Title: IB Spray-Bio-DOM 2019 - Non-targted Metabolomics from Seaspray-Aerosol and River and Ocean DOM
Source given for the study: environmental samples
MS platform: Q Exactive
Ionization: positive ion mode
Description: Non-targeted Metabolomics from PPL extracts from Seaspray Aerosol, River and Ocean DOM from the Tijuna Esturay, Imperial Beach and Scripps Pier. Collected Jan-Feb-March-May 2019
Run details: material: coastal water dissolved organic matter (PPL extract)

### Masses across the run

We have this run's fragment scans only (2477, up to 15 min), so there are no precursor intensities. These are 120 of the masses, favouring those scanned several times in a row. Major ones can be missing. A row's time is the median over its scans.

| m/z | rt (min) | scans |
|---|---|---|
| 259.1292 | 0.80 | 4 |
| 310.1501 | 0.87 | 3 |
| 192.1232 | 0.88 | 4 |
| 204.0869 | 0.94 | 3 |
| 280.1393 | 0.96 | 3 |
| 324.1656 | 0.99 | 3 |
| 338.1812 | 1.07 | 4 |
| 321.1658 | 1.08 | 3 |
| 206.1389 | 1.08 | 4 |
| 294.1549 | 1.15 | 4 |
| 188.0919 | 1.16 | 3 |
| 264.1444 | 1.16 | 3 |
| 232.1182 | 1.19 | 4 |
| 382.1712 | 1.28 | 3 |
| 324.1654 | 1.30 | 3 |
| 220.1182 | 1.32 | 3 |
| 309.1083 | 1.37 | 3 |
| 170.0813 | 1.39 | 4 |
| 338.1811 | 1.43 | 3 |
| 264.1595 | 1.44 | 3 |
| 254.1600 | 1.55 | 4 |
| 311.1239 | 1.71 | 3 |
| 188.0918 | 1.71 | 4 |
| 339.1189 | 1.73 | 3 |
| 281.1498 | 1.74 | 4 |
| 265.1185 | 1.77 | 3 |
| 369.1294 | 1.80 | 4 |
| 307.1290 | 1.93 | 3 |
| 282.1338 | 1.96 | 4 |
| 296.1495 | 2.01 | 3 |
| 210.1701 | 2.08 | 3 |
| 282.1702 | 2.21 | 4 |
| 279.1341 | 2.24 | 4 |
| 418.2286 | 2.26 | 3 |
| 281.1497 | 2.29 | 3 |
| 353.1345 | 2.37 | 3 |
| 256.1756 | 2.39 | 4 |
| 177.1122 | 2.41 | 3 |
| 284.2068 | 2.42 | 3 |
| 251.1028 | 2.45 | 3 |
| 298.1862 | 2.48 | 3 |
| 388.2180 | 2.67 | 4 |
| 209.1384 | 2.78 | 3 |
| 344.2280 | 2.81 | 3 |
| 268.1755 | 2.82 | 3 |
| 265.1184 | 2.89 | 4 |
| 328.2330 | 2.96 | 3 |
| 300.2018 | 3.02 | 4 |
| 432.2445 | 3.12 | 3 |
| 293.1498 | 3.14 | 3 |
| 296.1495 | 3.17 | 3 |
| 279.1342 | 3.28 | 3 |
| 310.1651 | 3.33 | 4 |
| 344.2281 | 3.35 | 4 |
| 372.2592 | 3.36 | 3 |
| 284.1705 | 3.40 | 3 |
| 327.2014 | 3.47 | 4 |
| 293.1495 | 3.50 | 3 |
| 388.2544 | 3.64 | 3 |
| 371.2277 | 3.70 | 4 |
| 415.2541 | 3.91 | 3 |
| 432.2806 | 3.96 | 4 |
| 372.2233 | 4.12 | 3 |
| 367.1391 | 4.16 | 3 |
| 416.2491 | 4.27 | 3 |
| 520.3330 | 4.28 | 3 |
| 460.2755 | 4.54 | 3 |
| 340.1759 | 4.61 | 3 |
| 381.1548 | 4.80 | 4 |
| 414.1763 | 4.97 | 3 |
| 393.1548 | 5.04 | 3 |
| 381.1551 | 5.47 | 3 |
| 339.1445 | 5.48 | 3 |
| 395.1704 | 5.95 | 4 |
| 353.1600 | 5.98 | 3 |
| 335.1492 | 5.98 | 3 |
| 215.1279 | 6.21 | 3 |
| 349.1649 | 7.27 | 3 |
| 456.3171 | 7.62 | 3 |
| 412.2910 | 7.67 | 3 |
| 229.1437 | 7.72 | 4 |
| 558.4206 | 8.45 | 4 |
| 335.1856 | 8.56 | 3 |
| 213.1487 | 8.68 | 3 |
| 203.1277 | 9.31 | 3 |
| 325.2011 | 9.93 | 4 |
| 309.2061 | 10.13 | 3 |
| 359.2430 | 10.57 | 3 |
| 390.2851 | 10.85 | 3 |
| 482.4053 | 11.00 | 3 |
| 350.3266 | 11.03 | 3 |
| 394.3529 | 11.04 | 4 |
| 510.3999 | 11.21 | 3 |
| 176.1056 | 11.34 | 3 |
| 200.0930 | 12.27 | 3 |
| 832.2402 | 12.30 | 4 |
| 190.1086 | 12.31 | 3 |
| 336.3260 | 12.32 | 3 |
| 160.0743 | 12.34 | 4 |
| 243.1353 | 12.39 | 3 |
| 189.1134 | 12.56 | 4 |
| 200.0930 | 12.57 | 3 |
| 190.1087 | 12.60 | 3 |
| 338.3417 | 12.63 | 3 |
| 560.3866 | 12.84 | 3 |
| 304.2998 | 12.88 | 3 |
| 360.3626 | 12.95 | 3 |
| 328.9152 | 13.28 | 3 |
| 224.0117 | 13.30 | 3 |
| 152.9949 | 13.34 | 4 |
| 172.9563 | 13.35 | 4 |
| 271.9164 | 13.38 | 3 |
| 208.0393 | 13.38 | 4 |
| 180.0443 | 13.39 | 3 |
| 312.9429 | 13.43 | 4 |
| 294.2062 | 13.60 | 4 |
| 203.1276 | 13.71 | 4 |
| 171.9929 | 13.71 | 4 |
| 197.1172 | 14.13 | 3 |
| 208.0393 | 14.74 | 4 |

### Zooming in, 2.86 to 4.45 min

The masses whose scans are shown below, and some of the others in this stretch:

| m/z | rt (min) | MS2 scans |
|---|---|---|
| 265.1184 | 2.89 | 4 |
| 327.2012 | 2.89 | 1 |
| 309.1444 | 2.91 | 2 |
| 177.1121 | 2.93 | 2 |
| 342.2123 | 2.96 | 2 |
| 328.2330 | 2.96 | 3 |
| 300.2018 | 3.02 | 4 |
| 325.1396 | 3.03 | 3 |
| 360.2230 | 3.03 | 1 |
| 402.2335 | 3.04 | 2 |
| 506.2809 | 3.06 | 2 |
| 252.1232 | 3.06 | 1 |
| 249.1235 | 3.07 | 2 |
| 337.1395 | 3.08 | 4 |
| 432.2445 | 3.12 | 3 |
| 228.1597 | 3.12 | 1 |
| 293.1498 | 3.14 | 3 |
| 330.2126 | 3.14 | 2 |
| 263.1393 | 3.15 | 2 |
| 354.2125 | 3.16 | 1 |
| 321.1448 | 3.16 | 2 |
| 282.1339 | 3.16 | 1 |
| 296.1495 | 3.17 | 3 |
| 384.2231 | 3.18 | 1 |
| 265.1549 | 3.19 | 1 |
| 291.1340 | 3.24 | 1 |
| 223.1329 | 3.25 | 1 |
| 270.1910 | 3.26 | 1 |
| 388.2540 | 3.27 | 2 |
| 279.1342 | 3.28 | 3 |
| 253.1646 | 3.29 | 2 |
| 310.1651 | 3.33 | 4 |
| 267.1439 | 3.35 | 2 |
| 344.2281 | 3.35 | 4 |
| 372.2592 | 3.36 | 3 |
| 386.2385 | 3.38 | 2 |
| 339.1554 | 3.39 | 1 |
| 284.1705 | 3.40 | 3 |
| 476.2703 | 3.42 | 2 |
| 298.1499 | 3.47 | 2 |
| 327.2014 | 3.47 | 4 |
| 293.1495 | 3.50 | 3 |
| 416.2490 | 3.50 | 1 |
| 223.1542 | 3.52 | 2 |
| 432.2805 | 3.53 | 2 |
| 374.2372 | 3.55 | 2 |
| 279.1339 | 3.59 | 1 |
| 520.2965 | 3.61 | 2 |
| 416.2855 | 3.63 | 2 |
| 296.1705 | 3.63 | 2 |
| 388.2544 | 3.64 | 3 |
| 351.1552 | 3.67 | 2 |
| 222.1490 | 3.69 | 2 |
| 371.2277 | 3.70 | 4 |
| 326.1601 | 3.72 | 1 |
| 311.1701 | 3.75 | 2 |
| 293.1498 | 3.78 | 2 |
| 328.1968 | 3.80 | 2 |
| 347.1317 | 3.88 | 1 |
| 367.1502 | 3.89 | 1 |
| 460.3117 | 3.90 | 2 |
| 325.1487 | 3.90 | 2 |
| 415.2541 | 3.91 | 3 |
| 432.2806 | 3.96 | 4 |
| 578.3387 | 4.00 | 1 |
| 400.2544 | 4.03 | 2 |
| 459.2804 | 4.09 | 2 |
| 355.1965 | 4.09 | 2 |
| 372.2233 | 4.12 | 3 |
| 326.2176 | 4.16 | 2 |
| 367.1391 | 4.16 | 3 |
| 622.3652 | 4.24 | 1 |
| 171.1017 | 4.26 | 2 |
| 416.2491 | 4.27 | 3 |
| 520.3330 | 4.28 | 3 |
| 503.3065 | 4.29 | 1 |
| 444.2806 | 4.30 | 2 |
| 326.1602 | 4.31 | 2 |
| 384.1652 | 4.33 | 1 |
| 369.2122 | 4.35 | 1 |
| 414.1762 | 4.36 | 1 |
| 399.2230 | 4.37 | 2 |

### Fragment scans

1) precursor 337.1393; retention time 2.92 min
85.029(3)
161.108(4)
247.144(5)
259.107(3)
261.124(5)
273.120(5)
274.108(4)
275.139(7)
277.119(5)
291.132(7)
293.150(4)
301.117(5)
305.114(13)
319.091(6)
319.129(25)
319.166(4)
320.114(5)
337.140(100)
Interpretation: Composition C16H21N2O6+; not identified further. (p = 1.00).
Peak formulas, by exact mass:
337.140: precursor
320.114: C16H18NO6+ loss of NH3
319.129: C16H19N2O5+ loss of H2O
305.114: C15H17N2O5+ loss of CH4O
293.150: C15H21N2O4+ loss of CO2
277.119: C14H17N2O4+ loss of C2H4O2
275.139: C15H19N2O3+ loss of CH2O3
274.108: C15H16NO4+ loss of CH5NO2
261.124: C14H17N2O3+ loss of C2H4O3
259.107: C14H15N2O3+ loss of C2H6O3
247.144: C14H19N2O2+ loss of C2H2O4
161.108: C10H13N2+ loss of C6H8O6
85.029: C4H5O2+

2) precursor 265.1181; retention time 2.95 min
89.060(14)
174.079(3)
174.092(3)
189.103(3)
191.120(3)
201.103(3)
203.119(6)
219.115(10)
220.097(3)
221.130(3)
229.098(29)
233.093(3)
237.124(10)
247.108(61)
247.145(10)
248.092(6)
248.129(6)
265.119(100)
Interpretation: Composition C13H17N2O4+; not identified further. (p = 0.99).
Peak formulas, by exact mass:
265.119: precursor
248.092: C13H14NO4+ loss of NH3
247.108: C13H15N2O3+ loss of H2O
237.124: C12H17N2O3+ loss of CO
233.093: C12H13N2O3+ loss of CH4O
229.098: C13H13N2O2+ loss of 2 H2O
220.097: C12H14NO3+ loss of CH3NO
203.119: C12H15N2O+ loss of CH2O3
201.103: C12H13N2O+ loss of CH2O2 + H2O
189.103: C11H13N2O+ loss of C2H4O3
174.092: C11H12NO+ loss of C2H5NO3
89.060: C4H9O2+ loss of C9H8N2O2

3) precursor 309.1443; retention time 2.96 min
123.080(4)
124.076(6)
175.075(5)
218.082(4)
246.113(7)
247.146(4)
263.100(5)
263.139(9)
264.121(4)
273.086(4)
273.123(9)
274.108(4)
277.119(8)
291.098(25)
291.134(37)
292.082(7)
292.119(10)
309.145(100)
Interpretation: Composition C15H21N2O5+; not identified further. (p = 1.00).
Peak formulas, by exact mass:
309.145: precursor
292.119: C15H18NO5+ loss of NH3
291.134: C15H19N2O4+ loss of H2O
277.119: C14H17N2O4+ loss of CH4O
274.108: C15H16NO4+ loss of H2O + NH3
273.123: C15H17N2O3+ loss of 2 H2O
263.139: C14H19N2O3+ loss of CH2O2
246.113: C14H16NO3+ loss of CH5NO2
218.082: C12H12NO3+ loss of C3H9NO2
175.075: C11H11O2+ loss of C4H10N2O3
124.076: C7H10NO+ loss of C8H11NO4
123.080: C8H11O+ loss of C7H10N2O4

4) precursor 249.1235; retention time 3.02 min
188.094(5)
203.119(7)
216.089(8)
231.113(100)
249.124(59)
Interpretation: C13H17N2O3+; most likely C13H16N2O3 as [M+H]+. No structure assigned. (p = 0.90).
Peak formulas, by exact mass:
249.124: precursor
231.113: C13H15N2O2+ loss of H2O
203.119: C12H15N2O+ loss of CH2O2
Candidates for C13H16N2O3 [M+H]+, with the chance of each:
Cc1c(N)c(O)c2c(C)c3n(c2c1O)CCC3O (0.05)
Cc1c(CO)c2c(n1C)C(=O)C=C(N(C)C)C2=O (0.05)
CC1=C(N2CC2)C(=O)C(CCO)=C(N2CC2)C1=O (0.03)
other (0.87)

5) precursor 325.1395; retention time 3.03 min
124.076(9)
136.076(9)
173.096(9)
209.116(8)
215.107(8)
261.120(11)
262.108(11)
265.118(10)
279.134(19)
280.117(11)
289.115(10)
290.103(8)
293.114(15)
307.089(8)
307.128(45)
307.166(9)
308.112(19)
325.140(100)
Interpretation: Composition C15H21N2O6+; not identified further. (p = 0.99).
Peak formulas, by exact mass:
325.140: precursor
308.112: C15H18NO6+ loss of NH3
307.128: C15H19N2O5+ loss of H2O
293.114: C14H17N2O5+ loss of CH4O
290.103: C15H16NO5+ loss of H2O + NH3
280.117: C14H18NO5+ loss of CH3NO
279.134: C14H19N2O4+ loss of CH2O2
265.118: C13H17N2O4+ loss of C2H4O2
262.108: C14H16NO4+ loss of CH5NO2
215.107: C14H15O2+ loss of CH6N2O4
173.096: C12H13O+ loss of C3H8N2O5
136.076: C8H10NO+ loss of C7H11NO5
124.076: C7H10NO+

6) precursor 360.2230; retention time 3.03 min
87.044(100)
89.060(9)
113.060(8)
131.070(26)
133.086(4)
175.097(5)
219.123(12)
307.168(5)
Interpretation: Composition C14H34NO9+; not identified further. This ion alone may not settle the call. (p = 0.92).
Peak formulas, by exact mass:
175.097: C8H15O4+
133.086: C6H13O3+
131.070: C6H11O3+
113.060: C6H9O2+
89.060: C4H9O2+
87.044: C4H7O2+

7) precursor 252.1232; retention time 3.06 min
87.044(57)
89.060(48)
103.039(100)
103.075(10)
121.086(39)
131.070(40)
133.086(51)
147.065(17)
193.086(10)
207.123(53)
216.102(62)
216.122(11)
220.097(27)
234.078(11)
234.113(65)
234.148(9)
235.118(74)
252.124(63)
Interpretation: C13H18NO4+; most likely C13H17NO4 as [M+H]+. No structure assigned. (p = 0.83).
Peak formulas, by exact mass:
252.124: precursor
234.113: C13H16NO3+ loss of H2O
220.097: C12H14NO3+ loss of CH4O
216.102: C13H14NO2+ loss of 2 H2O
193.086: C11H13O3+ loss of C2H5NO
147.065: C6H11O4+ loss of C7H7N
133.086: C6H13O3+ loss of C7H5NO
131.070: C6H11O3+ loss of C7H7NO
121.086: C5H13O3+ loss of C8H5NO
103.075: C5H11O2+ loss of C8H7NO2
103.039: C4H7O3+ loss of C9H11NO
89.060: C4H9O2+ loss of C9H9NO2
87.044: C4H7O2+ loss of C9H11NO2
Candidates for C13H17NO4 [M+H]+, with the chance of each:
Cladosporiumin K, CC(C)=C1NC(=O)C2=C1OC(CC(C)O)CC2=O (0.10)
other (0.90)

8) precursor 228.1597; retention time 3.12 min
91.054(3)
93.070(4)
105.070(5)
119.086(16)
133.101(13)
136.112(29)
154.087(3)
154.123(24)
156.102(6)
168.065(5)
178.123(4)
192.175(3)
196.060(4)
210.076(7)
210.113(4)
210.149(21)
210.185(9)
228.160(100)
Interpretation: C12H22NO3+; most likely C12H21NO3 as [M+H]+. No structure assigned. (p = 0.95).
Peak formulas, by exact mass:
228.160: precursor
210.149: C12H20NO2+ loss of H2O
178.123: C11H16NO+
156.102: C8H14NO2+ loss of C4H8O
154.123: C9H16NO+ loss of C3H6O2
154.087: C8H12NO2+ loss of C4H10O
136.112: C9H14N+ loss of C3H8O3
133.101: C10H13+
119.086: C9H11+
105.070: C8H9+
93.070: C7H9+ loss of C5H13NO3
91.054: C7H7+

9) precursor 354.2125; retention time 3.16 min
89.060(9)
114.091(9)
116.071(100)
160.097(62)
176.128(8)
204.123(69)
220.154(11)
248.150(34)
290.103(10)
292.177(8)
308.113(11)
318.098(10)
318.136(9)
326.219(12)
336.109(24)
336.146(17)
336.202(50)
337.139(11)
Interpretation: Composition C15H32NO8+; not identified further. (p = 0.97).
Peak formulas, by exact mass:
336.202: C15H30NO7+ loss of H2O
326.219: C14H32NO7+ loss of CO
248.150: C11H22NO5+ loss of C4H10O3
220.154: C10H22NO4+ loss of C5H10O4
204.123: C9H18NO4+ loss of C6H14O4
176.128: C8H18NO3+ loss of C7H14O5
160.097: C7H14NO3+ loss of C8H18O5
116.071: C5H10NO2+
114.091: C6H12NO+
89.060: C4H9O2+

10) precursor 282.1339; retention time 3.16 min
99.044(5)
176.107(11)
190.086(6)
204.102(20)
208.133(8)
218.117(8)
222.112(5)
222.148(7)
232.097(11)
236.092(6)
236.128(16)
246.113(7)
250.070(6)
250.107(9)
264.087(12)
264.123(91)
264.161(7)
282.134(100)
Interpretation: C14H20NO5+; most likely C14H19NO5 as [M+H]+. No structure assigned. (p = 0.94).
Peak formulas, by exact mass:
282.134: precursor
264.123: C14H18NO4+ loss of H2O
250.107: C13H16NO4+ loss of CH4O
246.113: C14H16NO3+ loss of 2 H2O
236.128: C13H18NO3+ loss of CH2O2
236.092: C12H14NO4+ loss of C2H6O
232.097: C13H14NO3+
218.117: C13H16NO2+ loss of CH2O2 + H2O
208.133: C12H18NO2+ loss of C2H2O3
204.102: C12H14NO2+ loss of C2H6O3
190.086: C11H12NO2+ loss of C3H8O3
176.107: C11H14NO+ loss of C3H6O4
99.044: C5H7O2+ loss of C9H13NO3

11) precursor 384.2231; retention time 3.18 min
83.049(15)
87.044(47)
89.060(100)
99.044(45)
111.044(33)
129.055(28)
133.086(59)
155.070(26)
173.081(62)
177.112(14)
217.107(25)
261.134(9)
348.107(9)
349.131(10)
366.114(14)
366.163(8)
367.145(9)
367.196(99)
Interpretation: C16H34NO9+; most likely C16H30O9 as [M+NH4]+. No structure assigned. (p = 0.93).
Peak formulas, by exact mass:
367.196: C16H31O9+ loss of NH3
177.112: C8H17O4+
173.081: C8H13O4+
155.070: C8H11O3+
133.086: C6H13O3+
129.055: C6H9O3+
111.044: C6H7O2+
99.044: C5H7O2+
89.060: C4H9O2+
87.044: C4H7O2+
83.049: C5H7O+
Candidates for C16H30O9 [M+NH4]+, with the chance of each:
OCCOCCOCCOCCOCCOC1COC2C(O)COC12 (in silico) (0.17)
other (0.83)

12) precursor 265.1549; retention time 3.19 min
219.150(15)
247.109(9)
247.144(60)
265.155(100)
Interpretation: Composition C14H21N2O3+; not identified further. (p = 1.00).
Peak formulas, by exact mass:
265.155: precursor
247.144: C14H19N2O2+ loss of H2O
219.150: C13H19N2O+ loss of CH2O2

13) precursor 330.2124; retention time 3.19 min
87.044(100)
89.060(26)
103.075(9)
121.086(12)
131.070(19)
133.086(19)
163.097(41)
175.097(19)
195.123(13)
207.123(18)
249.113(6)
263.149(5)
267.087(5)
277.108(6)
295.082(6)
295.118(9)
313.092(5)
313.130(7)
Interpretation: C13H32NO8+; most likely C13H28O8 as [M+NH4]+. No structure assigned. (p = 0.92).
Peak formulas, by exact mass:
263.149: C12H23O6+
195.123: C8H19O5+ loss of C5H13NO3
175.097: C8H15O4+
163.097: C7H15O4+
133.086: C6H13O3+
131.070: C6H11O3+
121.086: C5H13O3+
103.075: C5H11O2+
89.060: C4H9O2+
87.044: C4H7O2+

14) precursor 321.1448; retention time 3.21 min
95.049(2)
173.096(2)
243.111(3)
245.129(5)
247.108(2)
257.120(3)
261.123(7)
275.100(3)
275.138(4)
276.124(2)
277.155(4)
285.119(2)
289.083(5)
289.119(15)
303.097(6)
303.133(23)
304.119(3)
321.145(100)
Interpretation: Composition C16H21N2O5+; not identified further. (p = 1.00).
Peak formulas, by exact mass:
321.145: precursor
304.119: C16H18NO5+ loss of NH3
303.133: C16H19N2O4+ loss of H2O
289.119: C15H17N2O4+ loss of CH4O
277.155: C15H21N2O3+ loss of CO2
276.124: C15H18NO4+ loss of CH3NO
261.123: C14H17N2O3+ loss of C2H4O2
247.108: C13H15N2O3+ loss of C3H6O2
245.129: C14H17N2O2+ loss of C2H4O3
173.096: C12H13O+ loss of C4H8N2O4
95.049: C6H7O+

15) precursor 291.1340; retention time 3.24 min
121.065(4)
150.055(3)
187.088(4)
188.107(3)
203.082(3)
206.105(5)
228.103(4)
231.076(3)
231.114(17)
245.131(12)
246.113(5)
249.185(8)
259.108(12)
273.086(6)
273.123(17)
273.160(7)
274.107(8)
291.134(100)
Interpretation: Composition C15H19N2O4+; not identified further. (p = 0.99).
Peak formulas, by exact mass:
291.134: precursor
274.107: C15H16NO4+ loss of NH3
273.123: C15H17N2O3+ loss of H2O
259.108: C14H15N2O3+ loss of CH4O
246.113: C14H16NO3+ loss of CH3NO
231.076: C12H11N2O3+ loss of C3H8O
228.103: C14H14NO2+ loss of CH5NO2
206.105: C11H14N2O2+•
203.082: C11H11N2O2+ loss of C4H8O2
188.107: C12H14NO+ loss of C3H5NO3
150.055: C8H8NO2+ loss of C7H11NO2
121.065: C8H9O+ loss of C7H10N2O3

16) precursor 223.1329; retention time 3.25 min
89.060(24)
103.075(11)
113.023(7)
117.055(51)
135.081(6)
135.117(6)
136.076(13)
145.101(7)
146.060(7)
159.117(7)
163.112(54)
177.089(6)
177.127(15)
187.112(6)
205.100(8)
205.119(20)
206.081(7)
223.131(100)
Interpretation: Mass differences fit 2 H2O to 187.112, CH2O2 to 177.127, C2H4O2 to 163.112, CH2O2 + H2O to 159.117. Ranked ion formulas (unconfirmed): C13H19O3+, score 0.88. Assuming C13H19O3+: assigned product ions: 187.112 C13H15O+, 177.127 C12H17O+, 163.112 C11H15O+, 159.117 C12H15+, 145.101 C11H13+, 135.117 C10H15+, 135.081 C9H11O+, 117.055 C5H9O3+, 113.023 C5H5O3+, 103.075 C5H11O2+.

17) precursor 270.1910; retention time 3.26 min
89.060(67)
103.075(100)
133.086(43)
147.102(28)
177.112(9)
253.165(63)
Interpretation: [M+NH4]+ of C11H24O6: 2,5,8,11,14-Pentaoxahexadecan-16-ol, COCCOCCOCCOCCOCCO. (p = 0.95).
Peak formulas, by exact mass:
253.165: C11H25O6+ loss of NH3
177.112: C8H17O4+
147.102: C7H15O3+ (piece *CCOCCOCCOC)
133.086: C6H13O3+
103.075: C5H11O2+ (piece *CCOCCOC)
89.060: C4H9O2+
Candidates for C11H24O6 [M+NH4]+, with the chance of each:
2,5,8,11,14-Pentaoxahexadecan-16-ol, COCCOCCOCCOCCOCCO (0.95)
other (0.05)

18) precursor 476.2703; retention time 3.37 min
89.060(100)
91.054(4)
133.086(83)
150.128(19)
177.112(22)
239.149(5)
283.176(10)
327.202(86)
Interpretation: C19H42NO12+; most likely C19H38O12 as [M+NH4]+. No structure assigned. (p = 0.79).
Peak formulas, by exact mass:
327.202: C14H31O8+ loss of C5H11NO4
283.176: C12H27O7+ loss of C7H15NO5
239.149: C10H23O6+
177.112: C8H17O4+
150.128: C10H16N+
133.086: C6H13O3+
91.054: C7H7+
89.060: C4H9O2+
Candidates for C19H38O12 [M+NH4]+, with the chance of each:
OCCOCCOCCOCCOCCOCCOCCOC1OCC(O)C(O)C1O (in silico) (0.14)
OCCOCCOCCOCCOCCOCCOCCOC1OC(CO)C(O)C1O (in silico) (0.03)
other (0.83)

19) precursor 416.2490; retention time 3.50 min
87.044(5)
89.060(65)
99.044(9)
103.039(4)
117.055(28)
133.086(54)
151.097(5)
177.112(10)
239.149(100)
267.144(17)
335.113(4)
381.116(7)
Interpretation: Ion formula probably C17H38NO10+. This ion alone may not settle the call. (p = 0.60).
Peak formulas, by exact mass:
267.144: C11H23O7+ loss of C6H15NO3
239.149: C10H23O6+ loss of C7H15NO4
177.112: C8H17O4+
151.097: C6H15O4+
133.086: C6H13O3+
117.055: C5H9O3+
103.039: C4H7O3+
99.044: C5H7O2+
89.060: C4H9O2+
87.044: C4H7O2+

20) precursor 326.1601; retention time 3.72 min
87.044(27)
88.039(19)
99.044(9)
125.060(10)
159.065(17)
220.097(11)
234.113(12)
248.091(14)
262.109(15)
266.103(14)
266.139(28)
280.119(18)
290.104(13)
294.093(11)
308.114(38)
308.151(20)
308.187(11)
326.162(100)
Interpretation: Ion formula probably C16H24NO6+. (p = 0.82).
Peak formulas, by exact mass:
326.162: precursor
280.119: C14H18NO5+ loss of C2H6O
266.139: C14H20NO4+ loss of C2H4O2
266.103: C13H16NO5+ loss of C3H8O
248.091: C13H14NO4+
234.113: C13H16NO3+ loss of C3H8O3
220.097: C12H14NO3+ loss of C4H10O3
159.065: C7H11O4+ loss of C9H13NO2
125.060: C7H9O2+
99.044: C5H7O2+
88.039: C3H6NO2+
87.044: C4H7O2+

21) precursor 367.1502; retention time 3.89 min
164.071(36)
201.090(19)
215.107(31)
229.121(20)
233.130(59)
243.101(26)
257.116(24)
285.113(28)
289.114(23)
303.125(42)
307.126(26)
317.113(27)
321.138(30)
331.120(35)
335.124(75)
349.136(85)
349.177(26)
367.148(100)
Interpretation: Ion formula probably C17H23N2O7+.

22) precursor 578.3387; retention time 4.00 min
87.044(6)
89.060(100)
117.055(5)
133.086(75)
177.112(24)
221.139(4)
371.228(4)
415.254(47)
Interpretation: Ion formula probably C24H52NO14+. (p = 0.85).
Peak formulas, by exact mass:
415.254: C18H39O10+ loss of C6H13NO4
371.228: C16H35O9+
221.139: C10H21O5+
177.112: C8H17O4+
133.086: C6H13O3+
117.055: C5H9O3+
89.060: C4H9O2+
87.044: C4H7O2+

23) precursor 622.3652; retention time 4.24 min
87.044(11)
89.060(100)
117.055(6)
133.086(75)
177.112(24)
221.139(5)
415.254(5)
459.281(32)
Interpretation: C26H56NO15+; most likely C26H52O15 as [M+NH4]+. No structure assigned. (p = 0.73).
Peak formulas, by exact mass:
459.281: C20H43O11+ loss of C6H13NO4
415.254: C18H39O10+
221.139: C10H21O5+
177.112: C8H17O4+
133.086: C6H13O3+
117.055: C5H9O3+
89.060: C4H9O2+
87.044: C4H7O2+
Candidates for C26H52O15 [M+NH4]+, with the chance of each:
CC1OC(OCCOCCOCCOCCOCCOCCOCCOCCOCCOCCO)C(O)C(O)C1O (in silico) (0.10)
OCCOCCOCCOCCOCCOCCOCCOCCOCCOCCOC1CC(O)C(O)C(CO)O1 (in silico) (0.03)
other (0.87)

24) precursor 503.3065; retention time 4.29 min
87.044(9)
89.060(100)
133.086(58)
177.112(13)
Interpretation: [M+H]+ of undecaethylene glycol (C22H46O12); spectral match. OCCOCCOCCOCCOCCOCCOCCOCCOCCOCCOCCO.
Peak formulas, by exact mass:
177.112: C8H17O4+ (piece *CCOCCOCCOCCO)
133.086: C6H13O3+ (piece *CCOCCOCCO)
89.060: C4H9O2+ (piece *CCOCCO)
87.044: C4H7O2+

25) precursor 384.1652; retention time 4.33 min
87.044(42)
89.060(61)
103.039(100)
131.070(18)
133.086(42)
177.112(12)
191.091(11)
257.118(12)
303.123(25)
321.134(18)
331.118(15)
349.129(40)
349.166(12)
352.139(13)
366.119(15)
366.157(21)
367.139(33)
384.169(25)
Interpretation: Composition C18H26NO8+; not identified further. (p = 1.00).
Peak formulas, by exact mass:
384.169: precursor
367.139: C18H23O8+ loss of NH3
352.139: C17H22NO7+ loss of CH4O
349.129: C18H21O7+ loss of H2O + NH3
331.118: C18H19O6+ loss of 2 H2O + NH3
321.134: C17H21O6+ loss of CH5NO2
303.123: C17H19O5+
257.118: C16H17O3+
191.091: C8H15O5+ loss of C10H11NO3
177.112: C8H17O4+
133.086: C6H13O3+
131.070: C6H11O3+
103.039: C4H7O3+
89.060: C4H9O2+
87.044: C4H7O2+

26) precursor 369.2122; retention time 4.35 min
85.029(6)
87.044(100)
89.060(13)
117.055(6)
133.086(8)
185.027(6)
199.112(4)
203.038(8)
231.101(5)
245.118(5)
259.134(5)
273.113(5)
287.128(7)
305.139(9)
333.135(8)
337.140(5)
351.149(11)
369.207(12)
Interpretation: Ion formula probably C16H33O9+. (p = 0.54).
Peak formulas, by exact mass:
199.112: C14H15O+
133.086: C6H13O3+
117.055: C5H9O3+
89.060: C4H9O2+
87.044: C4H7O2+
85.029: C4H5O2+

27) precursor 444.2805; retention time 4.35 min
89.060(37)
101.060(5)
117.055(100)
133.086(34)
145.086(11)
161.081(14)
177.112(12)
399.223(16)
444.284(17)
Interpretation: Composition C19H42NO10+; not identified further. (p = 0.95). Likely class: Carboxylic acids and derivatives.
Peak formulas, by exact mass:
444.284: precursor
399.223: C17H35O10+ loss of C2H7N
177.112: C8H17O4+
161.081: C7H13O4+
145.086: C7H13O3+
133.086: C6H13O3+
117.055: C5H9O3+
101.060: C5H9O2+
89.060: C4H9O2+

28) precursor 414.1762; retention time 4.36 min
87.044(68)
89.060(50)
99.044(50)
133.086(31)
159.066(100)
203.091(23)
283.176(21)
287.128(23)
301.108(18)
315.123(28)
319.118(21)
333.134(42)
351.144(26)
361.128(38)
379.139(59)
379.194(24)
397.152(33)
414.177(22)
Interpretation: Composition C19H28NO9+; not identified further. (p = 1.00).
Peak formulas, by exact mass:
414.177: precursor
379.139: C19H23O8+ loss of H2O + NH3
361.128: C19H21O7+ loss of 2 H2O + NH3
351.144: C18H23O7+ loss of CH5NO2
333.134: C18H21O6+
319.118: C17H19O6+
315.123: C18H19O5+
301.108: C17H17O5+
287.128: C17H19O4+
203.091: C9H15O5+
159.066: C7H11O4+
133.086: C6H13O3+
99.044: C5H7O2+
89.060: C4H9O2+
87.044: C4H7O2+

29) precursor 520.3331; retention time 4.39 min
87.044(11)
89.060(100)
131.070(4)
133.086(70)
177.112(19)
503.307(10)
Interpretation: Appears at about the same time as scan 24, and the two masses fit one molecule, C22H46O12, as [M+H]+ there and [M+NH4]+ here. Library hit: undecaethylene glycol; C22H46O12; [M+NH4]+; OCCOCCOCCOCCOCCOCCOCCOCCOCCOCCOCCO.
Peak formulas, by exact mass:
503.307: C22H47O12+ loss of NH3
177.112: C8H17O4+ (piece *CCOCCOCCOCCO)
133.086: C6H13O3+ (piece *CCOCCOCCO)
131.070: C6H11O3+
89.060: C4H9O2+ (piece *CCOCCO)
87.044: C4H7O2+

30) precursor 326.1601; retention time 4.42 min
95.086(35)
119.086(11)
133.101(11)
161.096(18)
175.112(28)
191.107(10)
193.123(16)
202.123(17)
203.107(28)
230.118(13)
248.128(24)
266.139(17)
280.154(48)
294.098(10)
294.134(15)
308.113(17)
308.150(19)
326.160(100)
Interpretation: C16H24NO6+; most likely C16H23NO6 as [M+H]+. No structure assigned. (p = 0.88).
Peak formulas, by exact mass:
326.160: precursor
308.150: C16H22NO5+ loss of H2O
294.134: C15H20NO5+ loss of CH4O
280.154: C15H22NO4+ loss of CH2O2
266.139: C14H20NO4+ loss of C2H4O2
248.128: C14H18NO3+ loss of C2H6O3
230.118: C14H16NO2+
203.107: C13H15O2+ loss of C3H9NO4
202.123: C13H16NO+ loss of C3H8O5
193.123: C12H17O2+ loss of C4H7NO4
191.107: C12H15O2+ loss of C4H9NO4
175.112: C12H15O+ loss of C4H9NO5
161.096: C11H13O+ loss of C5H11NO5
133.101: C10H13+ loss of C6H11NO6
119.086: C9H11+
95.086: C7H11+

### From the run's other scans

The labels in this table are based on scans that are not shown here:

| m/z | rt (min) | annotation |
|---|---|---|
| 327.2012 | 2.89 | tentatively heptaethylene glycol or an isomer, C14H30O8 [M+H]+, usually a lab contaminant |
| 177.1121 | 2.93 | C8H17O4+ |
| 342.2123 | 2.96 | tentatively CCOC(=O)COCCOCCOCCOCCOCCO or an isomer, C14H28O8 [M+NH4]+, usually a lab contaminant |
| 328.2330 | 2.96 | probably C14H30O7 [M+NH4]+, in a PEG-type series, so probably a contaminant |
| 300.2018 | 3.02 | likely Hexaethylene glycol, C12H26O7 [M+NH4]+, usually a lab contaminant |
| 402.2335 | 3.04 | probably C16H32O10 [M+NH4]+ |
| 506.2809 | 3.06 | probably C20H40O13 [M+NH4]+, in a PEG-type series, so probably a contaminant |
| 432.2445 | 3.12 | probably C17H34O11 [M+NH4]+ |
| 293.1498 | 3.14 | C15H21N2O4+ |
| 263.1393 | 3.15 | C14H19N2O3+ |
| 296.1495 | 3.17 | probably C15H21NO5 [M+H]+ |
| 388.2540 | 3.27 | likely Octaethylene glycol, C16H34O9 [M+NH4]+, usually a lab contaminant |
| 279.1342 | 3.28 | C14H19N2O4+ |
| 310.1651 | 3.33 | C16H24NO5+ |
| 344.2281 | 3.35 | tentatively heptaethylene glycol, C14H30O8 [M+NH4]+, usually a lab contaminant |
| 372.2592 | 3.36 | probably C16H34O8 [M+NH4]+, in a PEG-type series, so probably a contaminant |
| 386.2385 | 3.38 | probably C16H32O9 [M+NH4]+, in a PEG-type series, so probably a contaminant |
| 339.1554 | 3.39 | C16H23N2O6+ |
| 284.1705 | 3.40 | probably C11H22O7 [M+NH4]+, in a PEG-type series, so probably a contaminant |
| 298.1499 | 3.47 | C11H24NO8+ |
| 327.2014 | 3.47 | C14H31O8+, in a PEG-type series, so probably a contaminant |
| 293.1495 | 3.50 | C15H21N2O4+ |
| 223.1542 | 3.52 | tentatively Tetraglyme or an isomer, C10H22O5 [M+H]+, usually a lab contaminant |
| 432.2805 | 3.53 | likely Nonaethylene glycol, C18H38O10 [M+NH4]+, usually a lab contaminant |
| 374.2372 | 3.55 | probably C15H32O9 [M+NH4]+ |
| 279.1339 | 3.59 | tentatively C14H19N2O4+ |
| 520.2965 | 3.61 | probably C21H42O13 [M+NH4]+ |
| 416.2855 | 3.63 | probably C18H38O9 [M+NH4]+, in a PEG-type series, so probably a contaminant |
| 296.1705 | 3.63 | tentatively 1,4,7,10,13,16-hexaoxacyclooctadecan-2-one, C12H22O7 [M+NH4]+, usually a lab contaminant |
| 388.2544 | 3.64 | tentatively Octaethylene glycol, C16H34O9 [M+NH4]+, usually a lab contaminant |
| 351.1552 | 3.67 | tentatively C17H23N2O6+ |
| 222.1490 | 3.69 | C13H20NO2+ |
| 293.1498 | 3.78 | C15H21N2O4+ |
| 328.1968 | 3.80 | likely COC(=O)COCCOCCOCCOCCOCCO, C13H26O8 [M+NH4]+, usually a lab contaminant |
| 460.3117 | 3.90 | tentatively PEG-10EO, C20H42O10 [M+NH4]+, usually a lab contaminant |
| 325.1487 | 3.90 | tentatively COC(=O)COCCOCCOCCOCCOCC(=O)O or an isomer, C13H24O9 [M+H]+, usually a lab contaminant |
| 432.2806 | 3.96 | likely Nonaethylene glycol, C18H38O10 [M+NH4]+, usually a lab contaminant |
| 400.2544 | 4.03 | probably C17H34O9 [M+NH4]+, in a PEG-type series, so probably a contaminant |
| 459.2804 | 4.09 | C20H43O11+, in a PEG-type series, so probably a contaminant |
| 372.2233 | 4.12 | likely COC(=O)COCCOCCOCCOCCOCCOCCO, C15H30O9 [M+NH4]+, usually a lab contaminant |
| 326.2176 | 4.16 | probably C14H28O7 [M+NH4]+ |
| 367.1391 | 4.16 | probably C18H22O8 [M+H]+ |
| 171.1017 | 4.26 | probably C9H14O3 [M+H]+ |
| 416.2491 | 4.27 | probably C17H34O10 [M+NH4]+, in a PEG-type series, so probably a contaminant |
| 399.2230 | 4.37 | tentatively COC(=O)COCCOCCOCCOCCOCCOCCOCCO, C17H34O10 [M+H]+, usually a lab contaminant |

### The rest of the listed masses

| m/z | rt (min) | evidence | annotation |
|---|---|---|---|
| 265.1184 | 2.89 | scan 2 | C13H17N2O4+ |
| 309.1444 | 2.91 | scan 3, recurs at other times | C15H21N2O5+ (perhaps background, or a peak's tail) |
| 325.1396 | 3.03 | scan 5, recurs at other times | C15H21N2O6+ (perhaps background, or a peak's tail) |
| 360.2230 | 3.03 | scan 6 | probably C14H34NO9+ |
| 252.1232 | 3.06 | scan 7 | probably C13H17NO4 [M+H]+ |
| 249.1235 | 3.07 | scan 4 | probably C13H16N2O3 [M+H]+ |
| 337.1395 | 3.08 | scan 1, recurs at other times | C16H21N2O6+ (perhaps background, or a peak's tail) |
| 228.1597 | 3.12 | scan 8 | probably C12H21NO3 [M+H]+ |
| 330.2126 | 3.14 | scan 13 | probably C13H28O8 [M+NH4]+ |
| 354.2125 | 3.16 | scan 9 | C15H32NO8+ |
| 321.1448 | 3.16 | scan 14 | C16H21N2O5+ |
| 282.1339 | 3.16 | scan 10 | probably C14H19NO5 [M+H]+ |
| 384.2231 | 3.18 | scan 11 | probably C16H30O9 [M+NH4]+, in a PEG-type series, so probably a contaminant |
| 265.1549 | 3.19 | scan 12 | C14H21N2O3+ |
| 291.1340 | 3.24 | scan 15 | C15H19N2O4+ |
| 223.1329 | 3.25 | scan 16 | no label |
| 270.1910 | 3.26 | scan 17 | 2,5,8,11,14-Pentaoxahexadecan-16-ol, C11H24O6 [M+NH4]+, usually a lab contaminant |
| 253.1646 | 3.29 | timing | probably [M+H]+ of the molecule that gives 270.1910 (2,5,8,11,14-Pentaoxahexadecan-16-ol), usually a lab contaminant |
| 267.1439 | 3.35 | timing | probably [M+H]+ of the molecule that gives 284.1705 (C11H22O7), in a PEG-type series, so probably a contaminant |
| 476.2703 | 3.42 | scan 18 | probably C19H38O12 [M+NH4]+ |
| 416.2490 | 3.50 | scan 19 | tentatively C17H38NO10+ |
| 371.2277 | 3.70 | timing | probably [M+H]+ of the molecule that gives 388.2544 (tentatively Octaethylene glycol), usually a lab contaminant |
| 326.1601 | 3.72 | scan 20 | tentatively C16H24NO6+ |
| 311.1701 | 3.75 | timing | probably [M+H]+ of the molecule that gives 328.1968 (likely COC(=O)COCCOCCOCCOCCOCCO), usually a lab contaminant |
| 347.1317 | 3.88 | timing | probably [M+Na]+ of the molecule that gives 325.1487 (tentatively COC(=O)COCCOCCOCCOCCOCC(=O)O or an isomer), usually a lab contaminant |
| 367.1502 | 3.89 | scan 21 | tentatively C17H23N2O7+ |
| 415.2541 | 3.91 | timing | probably [M+H]+ of the molecule that gives 432.2806 (likely Nonaethylene glycol), usually a lab contaminant |
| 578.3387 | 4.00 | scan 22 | tentatively C24H52NO14+ |
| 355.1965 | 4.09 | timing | probably [M+H]+ of the molecule that gives 372.2233 (likely COC(=O)COCCOCCOCCOCCOCCOCCO), usually a lab contaminant |
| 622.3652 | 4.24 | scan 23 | probably C26H52O15 [M+NH4]+ |
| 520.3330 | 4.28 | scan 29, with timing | probably [M+NH4]+ of the molecule that gives 503.3065 (putatively undecaethylene glycol), usually a lab contaminant |
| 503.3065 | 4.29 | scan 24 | putatively undecaethylene glycol, C22H46O12 [M+H]+, usually a lab contaminant |
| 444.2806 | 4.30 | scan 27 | C19H42NO10+, in a PEG-type series, so probably a contaminant |
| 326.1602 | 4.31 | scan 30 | probably C16H23NO6 [M+H]+ |
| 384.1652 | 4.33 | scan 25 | C18H26NO8+ |
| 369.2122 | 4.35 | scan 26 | tentatively C16H33O9+ |
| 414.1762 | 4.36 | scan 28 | C19H28NO9+ |

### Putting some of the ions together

- At 3.26 min, 2 masses probably come from one molecule, 2,5,8,11,14-Pentaoxahexadecan-16-ol (C11H24O6), usually a lab contaminant: 270.1910 [M+NH4]+ and 253.1646 [M+H]+.
- At 3.40 min, 2 masses probably come from one molecule, C11H22O7, in a PEG-type series, so probably a contaminant: 284.1705 [M+NH4]+ and 267.1439 [M+H]+.
- At 3.64 min, 2 masses probably come from one molecule, tentatively Octaethylene glycol (C16H34O9), usually a lab contaminant: 388.2544 [M+NH4]+ and 371.2277 [M+H]+.
- At 3.80 min, 2 masses probably come from one molecule, likely COC(=O)COCCOCCOCCOCCOCCO (C13H26O8), usually a lab contaminant: 328.1968 [M+NH4]+ and 311.1701 [M+H]+.
- At 3.90 min, 2 masses probably come from one molecule, tentatively COC(=O)COCCOCCOCCOCCOCC(=O)O or an isomer (C13H24O9), usually a lab contaminant: 325.1487 [M+H]+ and 347.1317 [M+Na]+.
- At 3.96 min, 2 masses probably come from one molecule, likely Nonaethylene glycol (C18H38O10), usually a lab contaminant: 432.2806 [M+NH4]+ and 415.2541 [M+H]+.
- At 4.12 min, 2 masses probably come from one molecule, likely COC(=O)COCCOCCOCCOCCOCCOCCO (C15H30O9), usually a lab contaminant: 372.2233 [M+NH4]+ and 355.1965 [M+H]+.
- At 4.29 min, 2 masses probably come from one molecule, putatively undecaethylene glycol (C22H46O12), usually a lab contaminant: 503.3065 [M+H]+ and 520.3330 [M+NH4]+.